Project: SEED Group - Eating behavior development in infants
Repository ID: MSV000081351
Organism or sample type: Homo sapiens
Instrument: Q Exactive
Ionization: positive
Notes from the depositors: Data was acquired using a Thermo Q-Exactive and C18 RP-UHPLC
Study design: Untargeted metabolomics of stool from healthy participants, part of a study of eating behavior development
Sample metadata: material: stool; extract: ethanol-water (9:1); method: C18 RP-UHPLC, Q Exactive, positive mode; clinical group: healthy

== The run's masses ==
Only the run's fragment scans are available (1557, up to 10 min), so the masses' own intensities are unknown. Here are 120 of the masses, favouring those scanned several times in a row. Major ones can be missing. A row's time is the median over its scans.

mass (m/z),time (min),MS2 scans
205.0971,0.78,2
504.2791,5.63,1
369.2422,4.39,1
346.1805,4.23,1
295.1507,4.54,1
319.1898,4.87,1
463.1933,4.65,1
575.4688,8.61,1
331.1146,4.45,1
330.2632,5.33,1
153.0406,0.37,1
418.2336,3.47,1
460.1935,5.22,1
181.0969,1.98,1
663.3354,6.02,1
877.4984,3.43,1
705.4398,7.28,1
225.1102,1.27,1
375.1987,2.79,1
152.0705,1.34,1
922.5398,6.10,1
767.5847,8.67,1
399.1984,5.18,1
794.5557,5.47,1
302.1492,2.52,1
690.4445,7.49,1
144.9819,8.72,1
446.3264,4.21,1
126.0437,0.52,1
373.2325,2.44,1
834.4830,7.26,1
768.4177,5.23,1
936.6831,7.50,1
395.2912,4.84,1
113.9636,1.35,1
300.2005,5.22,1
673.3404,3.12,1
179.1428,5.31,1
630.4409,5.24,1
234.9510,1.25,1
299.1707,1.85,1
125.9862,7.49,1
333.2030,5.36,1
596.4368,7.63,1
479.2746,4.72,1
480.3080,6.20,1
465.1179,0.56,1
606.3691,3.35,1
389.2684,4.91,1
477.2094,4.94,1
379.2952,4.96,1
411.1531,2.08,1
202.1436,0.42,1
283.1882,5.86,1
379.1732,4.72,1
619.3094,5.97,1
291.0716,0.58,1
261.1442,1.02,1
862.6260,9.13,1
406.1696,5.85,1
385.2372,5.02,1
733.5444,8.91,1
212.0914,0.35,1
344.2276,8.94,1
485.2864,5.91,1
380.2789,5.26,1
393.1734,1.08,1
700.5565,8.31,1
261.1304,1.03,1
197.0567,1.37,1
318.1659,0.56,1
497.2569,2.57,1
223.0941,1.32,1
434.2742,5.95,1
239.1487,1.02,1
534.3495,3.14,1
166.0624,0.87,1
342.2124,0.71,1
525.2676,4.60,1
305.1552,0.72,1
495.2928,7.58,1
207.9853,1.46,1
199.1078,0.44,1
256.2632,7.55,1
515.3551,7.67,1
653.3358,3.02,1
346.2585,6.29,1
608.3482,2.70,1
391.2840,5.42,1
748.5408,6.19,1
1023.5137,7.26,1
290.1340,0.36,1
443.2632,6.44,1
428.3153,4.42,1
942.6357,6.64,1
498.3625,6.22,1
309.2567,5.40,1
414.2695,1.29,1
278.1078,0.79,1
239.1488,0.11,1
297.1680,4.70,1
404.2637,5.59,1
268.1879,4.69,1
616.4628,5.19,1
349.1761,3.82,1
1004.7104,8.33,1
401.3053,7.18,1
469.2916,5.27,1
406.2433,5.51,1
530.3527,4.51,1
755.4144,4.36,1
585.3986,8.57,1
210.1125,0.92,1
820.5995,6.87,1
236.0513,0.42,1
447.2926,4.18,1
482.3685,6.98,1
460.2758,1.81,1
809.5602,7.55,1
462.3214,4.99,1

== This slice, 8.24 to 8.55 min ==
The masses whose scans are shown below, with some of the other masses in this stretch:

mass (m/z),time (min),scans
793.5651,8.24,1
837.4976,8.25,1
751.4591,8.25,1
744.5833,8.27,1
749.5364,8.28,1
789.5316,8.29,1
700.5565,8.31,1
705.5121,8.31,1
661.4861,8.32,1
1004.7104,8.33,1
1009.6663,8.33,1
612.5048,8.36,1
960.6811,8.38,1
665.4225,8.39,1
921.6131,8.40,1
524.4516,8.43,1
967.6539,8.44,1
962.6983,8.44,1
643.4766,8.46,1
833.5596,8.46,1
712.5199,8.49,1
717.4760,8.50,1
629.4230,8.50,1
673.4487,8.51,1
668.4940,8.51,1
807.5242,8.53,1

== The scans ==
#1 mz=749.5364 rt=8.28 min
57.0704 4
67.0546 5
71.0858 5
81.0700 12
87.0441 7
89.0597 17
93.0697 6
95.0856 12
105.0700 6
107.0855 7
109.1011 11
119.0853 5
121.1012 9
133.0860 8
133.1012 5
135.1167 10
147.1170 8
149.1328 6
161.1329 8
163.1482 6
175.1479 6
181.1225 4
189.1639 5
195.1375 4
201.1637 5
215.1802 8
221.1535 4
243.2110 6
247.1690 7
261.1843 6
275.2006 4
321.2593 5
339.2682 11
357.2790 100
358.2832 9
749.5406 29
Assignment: Tentatively CCCCCCCCCCCCCCCCOCCOCCOCCOCCOCCOCCOCCOCCOCCOCCOCCO or a related isomer (C38H78O12, [M+Na]+). (p = 0.52). Class: Organooxygen compounds. Another ion of the same compound would help confirm this.
Peak formulas, by exact mass: m/z 57.0704 C4H9+ | m/z 67.0546 C5H7+ | m/z 71.0858 C5H11+ | m/z 81.0700 C6H9+ | m/z 87.0441 C4H7O2+ | m/z 89.0597 C4H9O2+ | m/z 93.0697 C7H9+ | m/z 95.0856 C7H11+ | m/z 105.0700 C8H9+ | m/z 107.0855 C8H11+ | m/z 109.1011 C8H13+ | m/z 119.0853 C9H11+ | m/z 121.1012 C9H13+ | m/z 135.1167 C10H15+ | m/z 147.1170 C11H15+ | m/z 149.1328 C11H17+ | m/z 161.1329 C12H17+ | m/z 163.1482 C12H19+ | m/z 175.1479 C13H19+ | m/z 189.1639 C14H21+ | m/z 201.1637 C15H21+ | m/z 215.1802 C16H23+ | m/z 221.1535 C14H21O2+ | m/z 243.2110 C18H27+ | m/z 247.1690 C16H23O2+ | m/z 261.1843 C17H25O2+ | m/z 321.2593 C24H33+ | m/z 339.2682 C24H35O+ | m/z 357.2790 C24H37O2+ | m/z 749.5406 precursor

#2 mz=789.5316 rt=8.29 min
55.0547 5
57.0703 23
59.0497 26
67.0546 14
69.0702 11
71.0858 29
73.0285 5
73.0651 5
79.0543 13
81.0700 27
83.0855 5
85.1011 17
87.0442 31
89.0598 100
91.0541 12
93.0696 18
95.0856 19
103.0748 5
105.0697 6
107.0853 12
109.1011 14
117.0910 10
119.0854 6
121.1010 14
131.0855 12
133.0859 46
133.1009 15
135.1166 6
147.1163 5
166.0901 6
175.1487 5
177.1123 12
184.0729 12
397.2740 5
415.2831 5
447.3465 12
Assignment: C40H78NaO13+; most likely C40H78O13 as [M+Na]+. No structure assigned. Another ion of the same compound would help confirm this. (p = 0.86).
Peak formulas, by exact mass: m/z 55.0547 C4H7+ | m/z 57.0703 C4H9+ | m/z 59.0497 C3H7O+ | m/z 67.0546 C5H7+ | m/z 69.0702 C5H9+ | m/z 71.0858 C5H11+ | m/z 73.0285 C3H5O2+ | m/z 73.0651 C4H9O+ | m/z 79.0543 C6H7+ | m/z 81.0700 C6H9+ | m/z 83.0855 C6H11+ | m/z 85.1011 C6H13+ | m/z 87.0442 C4H7O2+ | m/z 89.0598 C4H9O2+ | m/z 91.0541 C7H7+ | m/z 93.0696 C7H9+ | m/z 95.0856 C7H11+ | m/z 103.0748 C5H11O2+ | m/z 105.0697 C8H9+ | m/z 107.0853 C8H11+ | m/z 109.1011 C8H13+ | m/z 117.0910 C6H13O2+ | m/z 119.0854 C9H11+ | m/z 121.1010 C9H13+ | m/z 131.0855 C10H11+ | m/z 135.1166 C10H15+ | m/z 147.1163 C11H15+ | m/z 175.1487 C13H19+ | m/z 177.1123 C8H17O4+ | m/z 397.2740 C26H37O3+ | m/z 447.3465 C26H48NaO4+

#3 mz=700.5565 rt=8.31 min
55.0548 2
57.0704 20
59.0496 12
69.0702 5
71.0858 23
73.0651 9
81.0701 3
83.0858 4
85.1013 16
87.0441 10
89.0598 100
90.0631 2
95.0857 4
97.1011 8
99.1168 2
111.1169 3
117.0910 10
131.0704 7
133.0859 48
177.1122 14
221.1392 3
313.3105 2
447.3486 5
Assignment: Tentatively CCCCCCCCCCCCCCCCOCCOCCOCCOCCOCCOCCOCCOCCOCCOCCO or a related isomer (C36H74O11, [M+NH4]+). (p = 0.52). Class: Organooxygen compounds.
Possible structures for C36H74O11 [M+NH4]+ (probability): CCCCCCCCCCCCCCCCOCCOCCOCCOCCOCCOCCOCCOCCOCCOCCO, p=0.40 | not listed, p=0.60
Peak formulas, by exact mass: m/z 57.0704 C4H9+ | m/z 59.0496 C3H7O+ | m/z 69.0702 C5H9+ | m/z 71.0858 C5H11+ | m/z 73.0651 C4H9O+ | m/z 83.0858 C6H11+ | m/z 85.1013 C6H13+ | m/z 87.0441 C4H7O2+ | m/z 89.0598 C4H9O2+ | m/z 97.1011 C7H13+ | m/z 117.0910 C6H13O2+ | m/z 131.0704 C6H11O3+ | m/z 177.1122 C8H17O4+

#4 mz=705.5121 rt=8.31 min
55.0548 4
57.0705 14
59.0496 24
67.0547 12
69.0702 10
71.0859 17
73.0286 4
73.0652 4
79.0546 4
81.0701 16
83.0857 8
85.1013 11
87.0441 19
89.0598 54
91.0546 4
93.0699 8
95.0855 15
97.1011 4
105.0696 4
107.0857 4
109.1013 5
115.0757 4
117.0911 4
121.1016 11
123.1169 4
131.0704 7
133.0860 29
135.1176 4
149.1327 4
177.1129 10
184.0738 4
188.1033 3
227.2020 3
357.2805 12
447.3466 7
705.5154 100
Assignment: Elutes with scan 3, and the two masses fit one molecule, C36H74O11, as [M+NH4]+ there and [M+Na]+ here. That would make the ion C36H74NaO11+.
Peak formulas, by exact mass: m/z 55.0548 C4H7+ | m/z 57.0705 C4H9+ | m/z 59.0496 C3H7O+ | m/z 67.0547 C5H7+ | m/z 69.0702 C5H9+ | m/z 71.0859 C5H11+ | m/z 73.0286 C3H5O2+ | m/z 73.0652 C4H9O+ | m/z 79.0546 C6H7+ | m/z 81.0701 C6H9+ | m/z 83.0857 C6H11+ | m/z 85.1013 C6H13+ | m/z 87.0441 C4H7O2+ | m/z 89.0598 C4H9O2+ | m/z 91.0546 C7H7+ | m/z 93.0699 C7H9+ | m/z 95.0855 C7H11+ | m/z 97.1011 C7H13+ | m/z 105.0696 C8H9+ | m/z 107.0857 C8H11+ | m/z 109.1013 C8H13+ | m/z 115.0757 C6H11O2+ | m/z 117.0911 C6H13O2+ | m/z 121.1016 C9H13+ | m/z 123.1169 C9H15+ | m/z 131.0704 C6H11O3+ | m/z 135.1176 C10H15+ | m/z 149.1327 C11H17+ | m/z 177.1129 C8H17O4+ | m/z 357.2805 C24H37O2+ | m/z 705.5154 precursor

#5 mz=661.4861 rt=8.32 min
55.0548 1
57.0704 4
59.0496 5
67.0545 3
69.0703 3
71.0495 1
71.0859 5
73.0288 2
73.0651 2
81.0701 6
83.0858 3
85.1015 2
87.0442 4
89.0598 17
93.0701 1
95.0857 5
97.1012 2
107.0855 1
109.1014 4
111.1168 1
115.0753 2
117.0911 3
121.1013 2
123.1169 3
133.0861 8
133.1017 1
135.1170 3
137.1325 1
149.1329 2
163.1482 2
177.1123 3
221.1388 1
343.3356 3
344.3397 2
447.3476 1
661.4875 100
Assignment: C34H70NaO10+; most likely C34H70O10 as [M+Na]+. No structure assigned. Another ion of the same compound would help confirm this. (p = 0.85).
Peak formulas, by exact mass: m/z 55.0548 C4H7+ | m/z 57.0704 C4H9+ | m/z 59.0496 C3H7O+ | m/z 67.0545 C5H7+ | m/z 69.0703 C5H9+ | m/z 71.0495 C4H7O+ | m/z 71.0859 C5H11+ | m/z 73.0288 C3H5O2+ | m/z 73.0651 C4H9O+ | m/z 81.0701 C6H9+ | m/z 83.0858 C6H11+ | m/z 85.1015 C6H13+ | m/z 87.0442 C4H7O2+ | m/z 93.0701 C7H9+ | m/z 95.0857 C7H11+ | m/z 97.1012 C7H13+ | m/z 107.0855 C8H11+ | m/z 109.1014 C8H13+ | m/z 111.1168 C8H15+ | m/z 115.0753 C6H11O2+ | m/z 117.0911 C6H13O2+ | m/z 121.1013 C9H13+ | m/z 123.1169 C9H15+ | m/z 135.1170 C10H15+ | m/z 137.1325 C10H17+ | m/z 149.1329 C11H17+ | m/z 163.1482 C12H19+ | m/z 343.3356 C25H43+ | m/z 661.4875 precursor

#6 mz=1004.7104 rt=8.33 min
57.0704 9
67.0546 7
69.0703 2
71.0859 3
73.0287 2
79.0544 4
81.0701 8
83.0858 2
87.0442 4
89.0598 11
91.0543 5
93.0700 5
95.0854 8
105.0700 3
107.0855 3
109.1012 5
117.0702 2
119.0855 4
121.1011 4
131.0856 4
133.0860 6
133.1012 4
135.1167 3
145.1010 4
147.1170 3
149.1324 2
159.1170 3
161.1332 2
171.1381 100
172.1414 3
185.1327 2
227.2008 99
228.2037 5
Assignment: Low-mass fragments fit 171.1381 C10H19O2+, 109.1012 C8H13+, 95.0854 C7H11+, 89.0598 C4H9O2+, 81.0701 C6H9+, 67.0546 C5H7+, 57.0704 C4H9+.

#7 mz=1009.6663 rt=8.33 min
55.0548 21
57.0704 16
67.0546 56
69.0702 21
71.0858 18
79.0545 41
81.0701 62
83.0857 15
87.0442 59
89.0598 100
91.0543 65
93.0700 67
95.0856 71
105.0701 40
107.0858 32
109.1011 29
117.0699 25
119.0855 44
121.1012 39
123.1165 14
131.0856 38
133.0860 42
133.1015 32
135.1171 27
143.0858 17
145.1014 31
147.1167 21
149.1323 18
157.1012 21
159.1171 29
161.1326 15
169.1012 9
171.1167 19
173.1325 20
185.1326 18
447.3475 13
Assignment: Low-mass fragments fit 173.1325 C13H17+, 171.1167 C13H15+, 169.1012 C13H13+, 161.1326 C12H17+, 159.1171 C12H15+, 157.1012 C12H13+, 149.1323 C11H17+, 147.1167 C11H15+, 145.1014 C11H13+, 143.0858 C11H11+, 135.1171 C10H15+, 131.0856 C10H11+, 123.1165 C9H15+, 121.1012 C9H13+, 119.0855 C9H11+, 117.0699 C9H9+, 109.1011 C8H13+, 107.0858 C8H11+, 105.0701 C8H9+, 95.0856 C7H11+, 93.0700 C7H9+, 91.0543 C7H7+, 89.0598 C4H9O2+, 87.0442 C4H7O2+, 83.0857 C6H11+, 81.0701 C6H9+, 79.0545 C6H7+, 71.0858 C5H11+, 69.0702 C5H9+, 67.0546 C5H7+, 57.0704 C4H9+, 55.0548 C4H7+. Often a marker: 91.0543 (benzyl or tropylium), 89.0598 (polyethylene glycol unit); isomers are possible.

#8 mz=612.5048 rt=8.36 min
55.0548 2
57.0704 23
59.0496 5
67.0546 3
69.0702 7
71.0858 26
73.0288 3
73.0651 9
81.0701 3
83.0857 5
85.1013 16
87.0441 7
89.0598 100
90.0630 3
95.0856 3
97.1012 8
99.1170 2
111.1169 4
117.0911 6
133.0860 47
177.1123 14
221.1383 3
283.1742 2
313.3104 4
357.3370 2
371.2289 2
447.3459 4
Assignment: Tentatively CCCCCCCCCCCCCCCCOCCOCCOCCOCCOCCOCCOCCOCCO or a related isomer (C32H66O9, [M+NH4]+). (p = 0.68). Class: Organooxygen compounds.
Peak formulas, by exact mass: m/z 57.0704 C4H9+ | m/z 59.0496 C3H7O+ | m/z 69.0702 C5H9+ | m/z 71.0858 C5H11+ | m/z 73.0651 C4H9O+ | m/z 83.0857 C6H11+ | m/z 85.1013 C6H13+ | m/z 87.0441 C4H7O2+ | m/z 97.1012 C7H13+ | m/z 111.1169 C8H15+ | m/z 117.0911 C6H13O2+

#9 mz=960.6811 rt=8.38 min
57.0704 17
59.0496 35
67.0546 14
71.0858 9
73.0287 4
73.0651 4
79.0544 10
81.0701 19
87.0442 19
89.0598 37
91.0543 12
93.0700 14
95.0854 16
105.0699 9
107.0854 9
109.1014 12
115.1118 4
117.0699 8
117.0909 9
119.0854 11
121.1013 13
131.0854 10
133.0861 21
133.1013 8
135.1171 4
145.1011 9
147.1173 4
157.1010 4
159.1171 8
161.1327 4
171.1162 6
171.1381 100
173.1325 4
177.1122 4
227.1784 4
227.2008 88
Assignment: Low-mass fragments fit 171.1381 C10H19O2+, 171.1162 C13H15+, 159.1171 C12H15+, 145.1011 C11H13+, 131.0854 C10H11+, 121.1013 C9H13+, 119.0854 C9H11+, 117.0699 C9H9+, 109.1014 C8H13+, 107.0854 C8H11+, 105.0699 C8H9+, 95.0854 C7H11+, 93.0700 C7H9+, 91.0543 C7H7+, 89.0598 C4H9O2+, 87.0442 C4H7O2+, 81.0701 C6H9+, 79.0544 C6H7+, 71.0858 C5H11+, 67.0546 C5H7+, 59.0496 C3H7O+, 57.0704 C4H9+. Often a marker: 89.0598 (polyethylene glycol unit); isomers are possible.

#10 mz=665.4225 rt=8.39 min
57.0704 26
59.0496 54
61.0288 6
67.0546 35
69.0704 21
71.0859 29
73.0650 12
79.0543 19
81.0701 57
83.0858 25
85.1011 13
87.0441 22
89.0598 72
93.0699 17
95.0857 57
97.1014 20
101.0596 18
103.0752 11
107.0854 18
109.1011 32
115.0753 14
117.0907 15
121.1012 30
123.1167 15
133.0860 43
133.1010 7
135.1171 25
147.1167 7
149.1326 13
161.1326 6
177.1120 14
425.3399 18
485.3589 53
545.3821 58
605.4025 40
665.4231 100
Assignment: Ion formula probably C35H62NaO10+. (p = 0.77).
Peak formulas, by exact mass: m/z 57.0704 C4H9+ | m/z 59.0496 C3H7O+ | m/z 61.0288 C2H5O2+ | m/z 67.0546 C5H7+ | m/z 69.0704 C5H9+ | m/z 71.0859 C5H11+ | m/z 73.0650 C4H9O+ | m/z 79.0543 C6H7+ | m/z 81.0701 C6H9+ | m/z 83.0858 C6H11+ | m/z 85.1011 C6H13+ | m/z 87.0441 C4H7O2+ | m/z 93.0699 C7H9+ | m/z 95.0857 C7H11+ | m/z 97.1014 C7H13+ | m/z 101.0596 C5H9O2+ | m/z 103.0752 C5H11O2+ | m/z 107.0854 C8H11+ | m/z 109.1011 C8H13+ | m/z 115.0753 C6H11O2+ | m/z 117.0907 C6H13O2+ | m/z 121.1012 C9H13+ | m/z 123.1167 C9H15+ | m/z 135.1171 C10H15+ | m/z 147.1167 C11H15+ | m/z 149.1326 C11H17+ | m/z 161.1326 C12H17+ | m/z 425.3399 C27H46NaO2+ | m/z 485.3589 C29H50NaO4+ loss of C6H12O6 | m/z 605.4025 C33H58NaO8+ loss of C2H4O2 | m/z 665.4231 precursor

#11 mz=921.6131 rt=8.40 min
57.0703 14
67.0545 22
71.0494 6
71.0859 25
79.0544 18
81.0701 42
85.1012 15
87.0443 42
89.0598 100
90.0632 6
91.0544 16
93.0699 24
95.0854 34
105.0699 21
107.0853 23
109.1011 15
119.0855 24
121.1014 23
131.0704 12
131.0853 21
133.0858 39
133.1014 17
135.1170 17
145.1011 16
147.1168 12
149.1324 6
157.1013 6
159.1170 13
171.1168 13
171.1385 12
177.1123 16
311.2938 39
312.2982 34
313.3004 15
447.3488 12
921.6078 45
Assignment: C46H90NaO16+; most likely C46H90O16 as [M+Na]+. No structure assigned. Another ion of the same compound would help confirm this. (p = 0.87).
Peak formulas, by exact mass: m/z 57.0703 C4H9+ | m/z 67.0545 C5H7+ | m/z 71.0494 C4H7O+ | m/z 71.0859 C5H11+ | m/z 79.0544 C6H7+ | m/z 81.0701 C6H9+ | m/z 85.1012 C6H13+ | m/z 87.0443 C4H7O2+ | m/z 89.0598 C4H9O2+ | m/z 91.0544 C7H7+ | m/z 93.0699 C7H9+ | m/z 95.0854 C7H11+ | m/z 105.0699 C8H9+ | m/z 107.0853 C8H11+ | m/z 109.1011 C8H13+ | m/z 119.0855 C9H11+ | m/z 121.1014 C9H13+ | m/z 131.0704 C6H11O3+ | m/z 131.0853 C10H11+ | m/z 135.1170 C10H15+ | m/z 145.1011 C11H13+ | m/z 147.1168 C11H15+ | m/z 149.1324 C11H17+ | m/z 157.1013 C12H13+ | m/z 159.1170 C12H15+ | m/z 171.1168 C13H15+ | m/z 171.1385 C10H19O2+ | m/z 177.1123 C8H17O4+ | m/z 311.2938 C20H39O2+ | m/z 447.3488 C28H47O4+ | m/z 921.6078 precursor

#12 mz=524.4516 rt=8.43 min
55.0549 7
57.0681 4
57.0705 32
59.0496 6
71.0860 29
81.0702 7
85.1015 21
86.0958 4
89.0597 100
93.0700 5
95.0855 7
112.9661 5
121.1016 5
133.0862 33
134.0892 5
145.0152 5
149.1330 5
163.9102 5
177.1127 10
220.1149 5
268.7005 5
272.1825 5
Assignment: C28H62NO7+; most likely C28H58O7 as [M+NH4]+. No structure assigned. (p = 0.73).
Possible structures for C28H58O7 [M+NH4]+ (probability): CCCCCCCCCCCCCCCCOCCOCCOCCOCCOCCOCCO, p=0.20 | CCCCCCCCCCCCCCCCOCC(COCCOCCOCCOCCO)OC (in silico), p=0.04 | not listed, p=0.76
Peak formulas, by exact mass: m/z 55.0549 C4H7+ | m/z 57.0705 C4H9+ | m/z 59.0496 C3H7O+ | m/z 71.0860 C5H11+ | m/z 81.0702 C6H9+ | m/z 85.1015 C6H13+ | m/z 93.0700 C7H9+ | m/z 95.0855 C7H11+ | m/z 121.1016 C9H13+ | m/z 149.1330 C11H17+

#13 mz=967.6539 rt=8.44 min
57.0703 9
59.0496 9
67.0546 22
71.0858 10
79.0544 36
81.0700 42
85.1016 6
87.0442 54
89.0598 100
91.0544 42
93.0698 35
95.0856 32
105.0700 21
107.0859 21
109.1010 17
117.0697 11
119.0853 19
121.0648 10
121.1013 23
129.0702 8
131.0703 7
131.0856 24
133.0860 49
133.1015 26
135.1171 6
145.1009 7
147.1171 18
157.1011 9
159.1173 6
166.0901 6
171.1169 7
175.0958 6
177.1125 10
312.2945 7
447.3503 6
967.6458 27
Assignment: C48H96NaO17+; most likely C48H96O17 as [M+Na]+. No structure assigned. Another ion of the same compound would help confirm this. (p = 0.71).
Peak formulas, by exact mass: m/z 57.0703 C4H9+ | m/z 59.0496 C3H7O+ | m/z 67.0546 C5H7+ | m/z 71.0858 C5H11+ | m/z 79.0544 C6H7+ | m/z 81.0700 C6H9+ | m/z 85.1016 C6H13+ | m/z 87.0442 C4H7O2+ | m/z 89.0598 C4H9O2+ | m/z 91.0544 C7H7+ | m/z 93.0698 C7H9+ | m/z 95.0856 C7H11+ | m/z 105.0700 C8H9+ | m/z 107.0859 C8H11+ | m/z 109.1010 C8H13+ | m/z 117.0697 C9H9+ | m/z 119.0853 C9H11+ | m/z 121.0648 C8H9O+ | m/z 121.1013 C9H13+ | m/z 129.0702 C10H9+ | m/z 131.0703 C6H11O3+ | m/z 131.0856 C10H11+ | m/z 135.1171 C10H15+ | m/z 145.1009 C11H13+ | m/z 147.1171 C11H15+ | m/z 157.1011 C12H13+ | m/z 159.1173 C12H15+ | m/z 171.1169 C13H15+ | m/z 175.0958 C8H15O4+ | m/z 177.1125 C8H17O4+ | m/z 967.6458 precursor

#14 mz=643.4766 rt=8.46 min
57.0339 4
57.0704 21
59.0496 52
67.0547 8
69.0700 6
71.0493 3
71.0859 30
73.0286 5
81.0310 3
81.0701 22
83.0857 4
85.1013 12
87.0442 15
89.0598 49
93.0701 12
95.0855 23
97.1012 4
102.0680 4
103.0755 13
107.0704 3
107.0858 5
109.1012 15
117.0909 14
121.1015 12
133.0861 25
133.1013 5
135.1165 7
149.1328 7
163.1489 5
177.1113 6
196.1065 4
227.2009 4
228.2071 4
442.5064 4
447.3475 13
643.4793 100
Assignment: C34H68NaO9+; most likely C34H68O9 as [M+Na]+. No structure assigned. Another ion of the same compound would help confirm this. (p = 0.72).
Peak formulas, by exact mass: m/z 57.0339 C3H5O+ | m/z 57.0704 C4H9+ | m/z 59.0496 C3H7O+ | m/z 67.0547 C5H7+ | m/z 69.0700 C5H9+ | m/z 71.0493 C4H7O+ | m/z 71.0859 C5H11+ | m/z 73.0286 C3H5O2+ | m/z 81.0310 C3H6NaO+ | m/z 81.0701 C6H9+ | m/z 83.0857 C6H11+ | m/z 85.1013 C6H13+ | m/z 87.0442 C4H7O2+ | m/z 93.0701 C7H9+ | m/z 95.0855 C7H11+ | m/z 97.1012 C7H13+ | m/z 103.0755 C5H11O2+ | m/z 107.0704 C4H11O3+ | m/z 107.0858 C8H11+ | m/z 109.1012 C8H13+ | m/z 117.0909 C6H13O2+ | m/z 121.1015 C9H13+ | m/z 135.1165 C10H15+ | m/z 149.1328 C11H17+ | m/z 163.1489 C12H19+ | m/z 227.2009 C14H27O2+ | m/z 643.4793 precursor

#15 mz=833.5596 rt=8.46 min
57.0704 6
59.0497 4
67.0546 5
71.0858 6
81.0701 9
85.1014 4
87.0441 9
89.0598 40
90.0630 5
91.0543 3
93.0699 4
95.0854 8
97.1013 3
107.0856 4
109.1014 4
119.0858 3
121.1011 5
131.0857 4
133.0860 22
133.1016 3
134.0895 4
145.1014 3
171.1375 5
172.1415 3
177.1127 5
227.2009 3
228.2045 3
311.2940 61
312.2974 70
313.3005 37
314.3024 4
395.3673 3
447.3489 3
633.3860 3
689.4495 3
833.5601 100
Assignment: C42H82NaO14+; most likely C42H82O14 as [M+Na]+. No structure assigned. Another ion of the same compound would help confirm this. (p = 0.87).
Peak formulas, by exact mass: m/z 57.0704 C4H9+ | m/z 59.0497 C3H7O+ | m/z 67.0546 C5H7+ | m/z 71.0858 C5H11+ | m/z 81.0701 C6H9+ | m/z 85.1014 C6H13+ | m/z 87.0441 C4H7O2+ | m/z 89.0598 C4H9O2+ | m/z 91.0543 C7H7+ | m/z 93.0699 C7H9+ | m/z 95.0854 C7H11+ | m/z 97.1013 C7H13+ | m/z 107.0856 C8H11+ | m/z 109.1014 C8H13+ | m/z 119.0858 C9H11+ | m/z 121.1011 C9H13+ | m/z 131.0857 C10H11+ | m/z 145.1014 C11H13+ | m/z 171.1375 C10H19O2+ | m/z 177.1127 C8H17O4+ | m/z 227.2009 C14H27O2+ | m/z 311.2940 C20H39O2+ | m/z 395.3673 C29H47+ | m/z 833.5601 precursor

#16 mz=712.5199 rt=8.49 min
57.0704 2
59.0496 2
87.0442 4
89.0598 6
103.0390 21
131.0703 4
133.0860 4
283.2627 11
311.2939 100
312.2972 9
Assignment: Likely CCCCCCCCCCCCCCCCCC(=O)OCCOCCOCCOCCOCCOCCOCCOCCOCC(=O)O or a close isomer (C36H70O12, [M+NH4]+). (p = 0.73). Class: Carboxylic acids and derivatives.
Peak formulas, by exact mass: m/z 89.0598 C4H9O2+ | m/z 103.0390 C4H7O3+ | m/z 283.2627 C18H35O2+ | m/z 311.2939 C20H39O2+

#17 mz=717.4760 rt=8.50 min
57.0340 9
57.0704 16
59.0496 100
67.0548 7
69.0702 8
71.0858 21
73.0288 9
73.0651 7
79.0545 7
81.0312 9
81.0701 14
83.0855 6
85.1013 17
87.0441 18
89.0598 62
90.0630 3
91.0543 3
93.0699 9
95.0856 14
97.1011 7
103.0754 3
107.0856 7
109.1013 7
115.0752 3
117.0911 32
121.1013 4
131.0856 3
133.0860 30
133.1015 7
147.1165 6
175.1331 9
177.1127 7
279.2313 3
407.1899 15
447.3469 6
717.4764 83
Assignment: Comes out with scan 16, and together they fit one molecule, C36H70O12, as [M+NH4]+ there and [M+Na]+ here. Tentatively CCCCCCCCCCCCCCCCCC(=O)OCCOCCOCCOCCOCCOCCOCCOCCOCC(=O)O or a related isomer (C36H70O12, [M+Na]+). (p = 0.68).
Peak formulas, by exact mass: m/z 57.0340 C3H5O+ | m/z 57.0704 C4H9+ | m/z 59.0496 C3H7O+ | m/z 67.0548 C5H7+ | m/z 69.0702 C5H9+ | m/z 71.0858 C5H11+ | m/z 73.0288 C3H5O2+ | m/z 73.0651 C4H9O+ | m/z 79.0545 C6H7+ | m/z 81.0312 C3H6NaO+ | m/z 81.0701 C6H9+ | m/z 83.0855 C6H11+ | m/z 85.1013 C6H13+ | m/z 87.0441 C4H7O2+ | m/z 89.0598 C4H9O2+ | m/z 93.0699 C7H9+ | m/z 95.0856 C7H11+ | m/z 97.1011 C7H13+ | m/z 107.0856 C8H11+ | m/z 109.1013 C8H13+ | m/z 117.0911 C6H13O2+ | m/z 121.1013 C9H13+ | m/z 147.1165 C11H15+ | m/z 175.1331 C9H19O3+ | m/z 177.1127 C8H17O4+ | m/z 447.3469 C26H48NaO4+ | m/z 717.4764 precursor

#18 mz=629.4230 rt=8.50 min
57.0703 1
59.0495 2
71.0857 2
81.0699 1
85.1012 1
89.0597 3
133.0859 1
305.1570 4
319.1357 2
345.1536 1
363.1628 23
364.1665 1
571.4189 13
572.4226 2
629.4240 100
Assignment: Tentatively CCCCCCCCCCCCCCCCCC(=O)OCCOCCOCCOCCOCCOCCOCC(=O)O or a related isomer (C32H62O10, [M+Na]+). (p = 0.50). Class: Carboxylic acids and derivatives.
Peak formulas, by exact mass: m/z 57.0703 C4H9+ | m/z 59.0495 C3H7O+ | m/z 71.0857 C5H11+ | m/z 89.0597 C4H9O2+ | m/z 305.1570 C12H26NaO7+ | m/z 319.1357 C12H24NaO8+ | m/z 363.1628 C14H28NaO9+ | m/z 629.4240 precursor

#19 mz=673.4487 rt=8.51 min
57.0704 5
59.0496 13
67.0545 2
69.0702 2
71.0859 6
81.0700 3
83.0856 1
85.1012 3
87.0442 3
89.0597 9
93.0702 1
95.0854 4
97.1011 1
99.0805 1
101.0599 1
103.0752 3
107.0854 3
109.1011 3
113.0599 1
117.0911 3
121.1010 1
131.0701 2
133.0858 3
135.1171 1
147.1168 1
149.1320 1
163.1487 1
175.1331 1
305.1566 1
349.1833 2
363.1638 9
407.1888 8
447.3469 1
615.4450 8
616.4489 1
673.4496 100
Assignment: Tentatively CCCCCCCCCCCCCCCCCC(=O)OCCOCCOCCOCCOCCOCCOCCOCC(=O)O or a related isomer (C34H66O11, [M+Na]+). This scan alone may not settle the call. (p = 0.70).
Peak formulas, by exact mass: m/z 57.0704 C4H9+ | m/z 59.0496 C3H7O+ | m/z 67.0545 C5H7+ | m/z 69.0702 C5H9+ | m/z 71.0859 C5H11+ | m/z 81.0700 C6H9+ | m/z 83.0856 C6H11+ | m/z 85.1012 C6H13+ | m/z 87.0442 C4H7O2+ | m/z 89.0597 C4H9O2+ | m/z 93.0702 C7H9+ | m/z 95.0854 C7H11+ | m/z 97.1011 C7H13+ | m/z 99.0805 C6H11O+ | m/z 101.0599 C5H9O2+ | m/z 103.0752 C5H11O2+ | m/z 107.0854 C8H11+ | m/z 109.1011 C8H13+ | m/z 113.0599 C6H9O2+ | m/z 117.0911 C6H13O2+ | m/z 121.1010 C9H13+ | m/z 131.0701 C6H11O3+ | m/z 135.1171 C10H15+ | m/z 147.1168 C11H15+ | m/z 149.1320 C11H17+ | m/z 163.1487 C12H19+ | m/z 175.1331 C9H19O3+ | m/z 305.1566 C12H26NaO7+ | m/z 349.1833 C14H30NaO8+ | m/z 407.1888 C16H32NaO10+ | m/z 447.3469 C26H48NaO4+ | m/z 673.4496 precursor

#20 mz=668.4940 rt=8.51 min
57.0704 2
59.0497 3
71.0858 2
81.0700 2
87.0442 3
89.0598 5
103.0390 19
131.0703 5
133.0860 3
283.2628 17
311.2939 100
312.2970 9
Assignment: Appears at about the same time as scan 19, and the two masses fit one molecule, C34H66O11, as [M+Na]+ there and [M+NH4]+ here. Likely CCCCCCCCCCCCCCCCCC(=O)OCCOCCOCCOCCOCCOCCOCCOCC(=O)O or a close isomer (C34H66O11, [M+NH4]+). (p = 0.71). Class: Carboxylic acids and derivatives.
Peak formulas, by exact mass: m/z 89.0598 C4H9O2+ | m/z 103.0390 C4H7O3+ | m/z 131.0703 C6H11O3+ | m/z 283.2628 C18H35O2+ | m/z 311.2939 C20H39O2+

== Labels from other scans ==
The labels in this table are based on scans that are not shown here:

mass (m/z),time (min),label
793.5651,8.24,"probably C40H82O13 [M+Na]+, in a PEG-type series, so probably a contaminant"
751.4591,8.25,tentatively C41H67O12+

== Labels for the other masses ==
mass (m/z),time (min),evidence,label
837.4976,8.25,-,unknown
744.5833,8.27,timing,"probably [M+NH4]+ of the molecule that gives 749.5364 (C38H78O12), usually a lab contaminant"
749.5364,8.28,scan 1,"tentatively CCCCCCCCCCCCCCCCOCCOCCOCCOCCOCCOCCOCCOCCOCCOCCOCCO or an isomer, C38H78O12 [M+Na]+, usually a lab contaminant"
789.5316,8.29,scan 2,"probably C40H78O13 [M+Na]+, in a PEG-type series, so probably a contaminant"
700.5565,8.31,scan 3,"tentatively CCCCCCCCCCCCCCCCOCCOCCOCCOCCOCCOCCOCCOCCOCCOCCO or an isomer, C36H74O11 [M+NH4]+, usually a lab contaminant"
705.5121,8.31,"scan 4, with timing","probably [M+Na]+ of the molecule that gives 700.5565 (C36H74O11), usually a lab contaminant"
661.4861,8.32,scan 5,"probably C34H70O10 [M+Na]+, in a PEG-type series, so probably a contaminant"
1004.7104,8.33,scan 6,unknown
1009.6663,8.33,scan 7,unknown
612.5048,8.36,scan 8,"tentatively CCCCCCCCCCCCCCCCOCCOCCOCCOCCOCCOCCOCCOCCO or an isomer, C32H66O9 [M+NH4]+, usually a lab contaminant"
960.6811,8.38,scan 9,unknown
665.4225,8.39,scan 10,tentatively C35H62NaO10+
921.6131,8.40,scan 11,probably C46H90O16 [M+Na]+
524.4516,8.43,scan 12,probably C28H58O7 [M+NH4]+
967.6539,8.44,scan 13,probably C48H96O17 [M+Na]+
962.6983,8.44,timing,probably [M+NH4]+ of the molecule that gives 967.6539 (C48H96O17)
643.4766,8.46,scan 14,probably C34H68O9 [M+Na]+
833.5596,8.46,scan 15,"probably C42H82O14 [M+Na]+, in a PEG-type series, so probably a contaminant"
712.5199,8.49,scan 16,"likely CCCCCCCCCCCCCCCCCC(=O)OCCOCCOCCOCCOCCOCCOCCOCCOCC(=O)O or an isomer, C36H70O12 [M+NH4]+, usually a lab contaminant"
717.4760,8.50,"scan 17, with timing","probably [M+Na]+ of the molecule that gives 712.5199 (C36H70O12), usually a lab contaminant"
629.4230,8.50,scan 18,"tentatively CCCCCCCCCCCCCCCCCC(=O)OCCOCCOCCOCCOCCOCCOCC(=O)O or an isomer, C32H62O10 [M+Na]+, usually a lab contaminant"
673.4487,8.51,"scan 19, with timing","probably [M+Na]+ of the molecule that gives 668.4940 (C34H66O11), usually a lab contaminant"
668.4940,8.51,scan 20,"likely CCCCCCCCCCCCCCCCCC(=O)OCCOCCOCCOCCOCCOCCOCCOCC(=O)O or an isomer, C34H66O11 [M+NH4]+, usually a lab contaminant"
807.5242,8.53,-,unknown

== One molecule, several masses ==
- At 8.28 min, 2 masses probably come from one molecule, tentatively CCCCCCCCCCCCCCCCOCCOCCOCCOCCOCCOCCOCCOCCOCCOCCOCCO or an isomer (C38H78O12), usually a lab contaminant: 749.5364 [M+Na]+ and 744.5833 [M+NH4]+.
- At 8.31 min, 2 masses probably come from one molecule, tentatively CCCCCCCCCCCCCCCCOCCOCCOCCOCCOCCOCCOCCOCCOCCOCCO or an isomer (C36H74O11), usually a lab contaminant: 700.5565 [M+NH4]+ and 705.5121 [M+Na]+.
- At 8.44 min, 2 masses probably come from one molecule, C48H96O17: 967.6539 [M+Na]+ and 962.6983 [M+NH4]+.
- At 8.49 min, 2 masses probably come from one molecule, likely CCCCCCCCCCCCCCCCCC(=O)OCCOCCOCCOCCOCCOCCOCCOCCOCC(=O)O or an isomer (C36H70O12), usually a lab contaminant: 712.5199 [M+NH4]+ and 717.4760 [M+Na]+.
- At 8.51 min, 2 masses probably come from one molecule, likely CCCCCCCCCCCCCCCCCC(=O)OCCOCCOCCOCCOCCOCCOCCOCC(=O)O or an isomer (C34H66O11), usually a lab contaminant: 668.4940 [M+NH4]+ and 673.4487 [M+Na]+.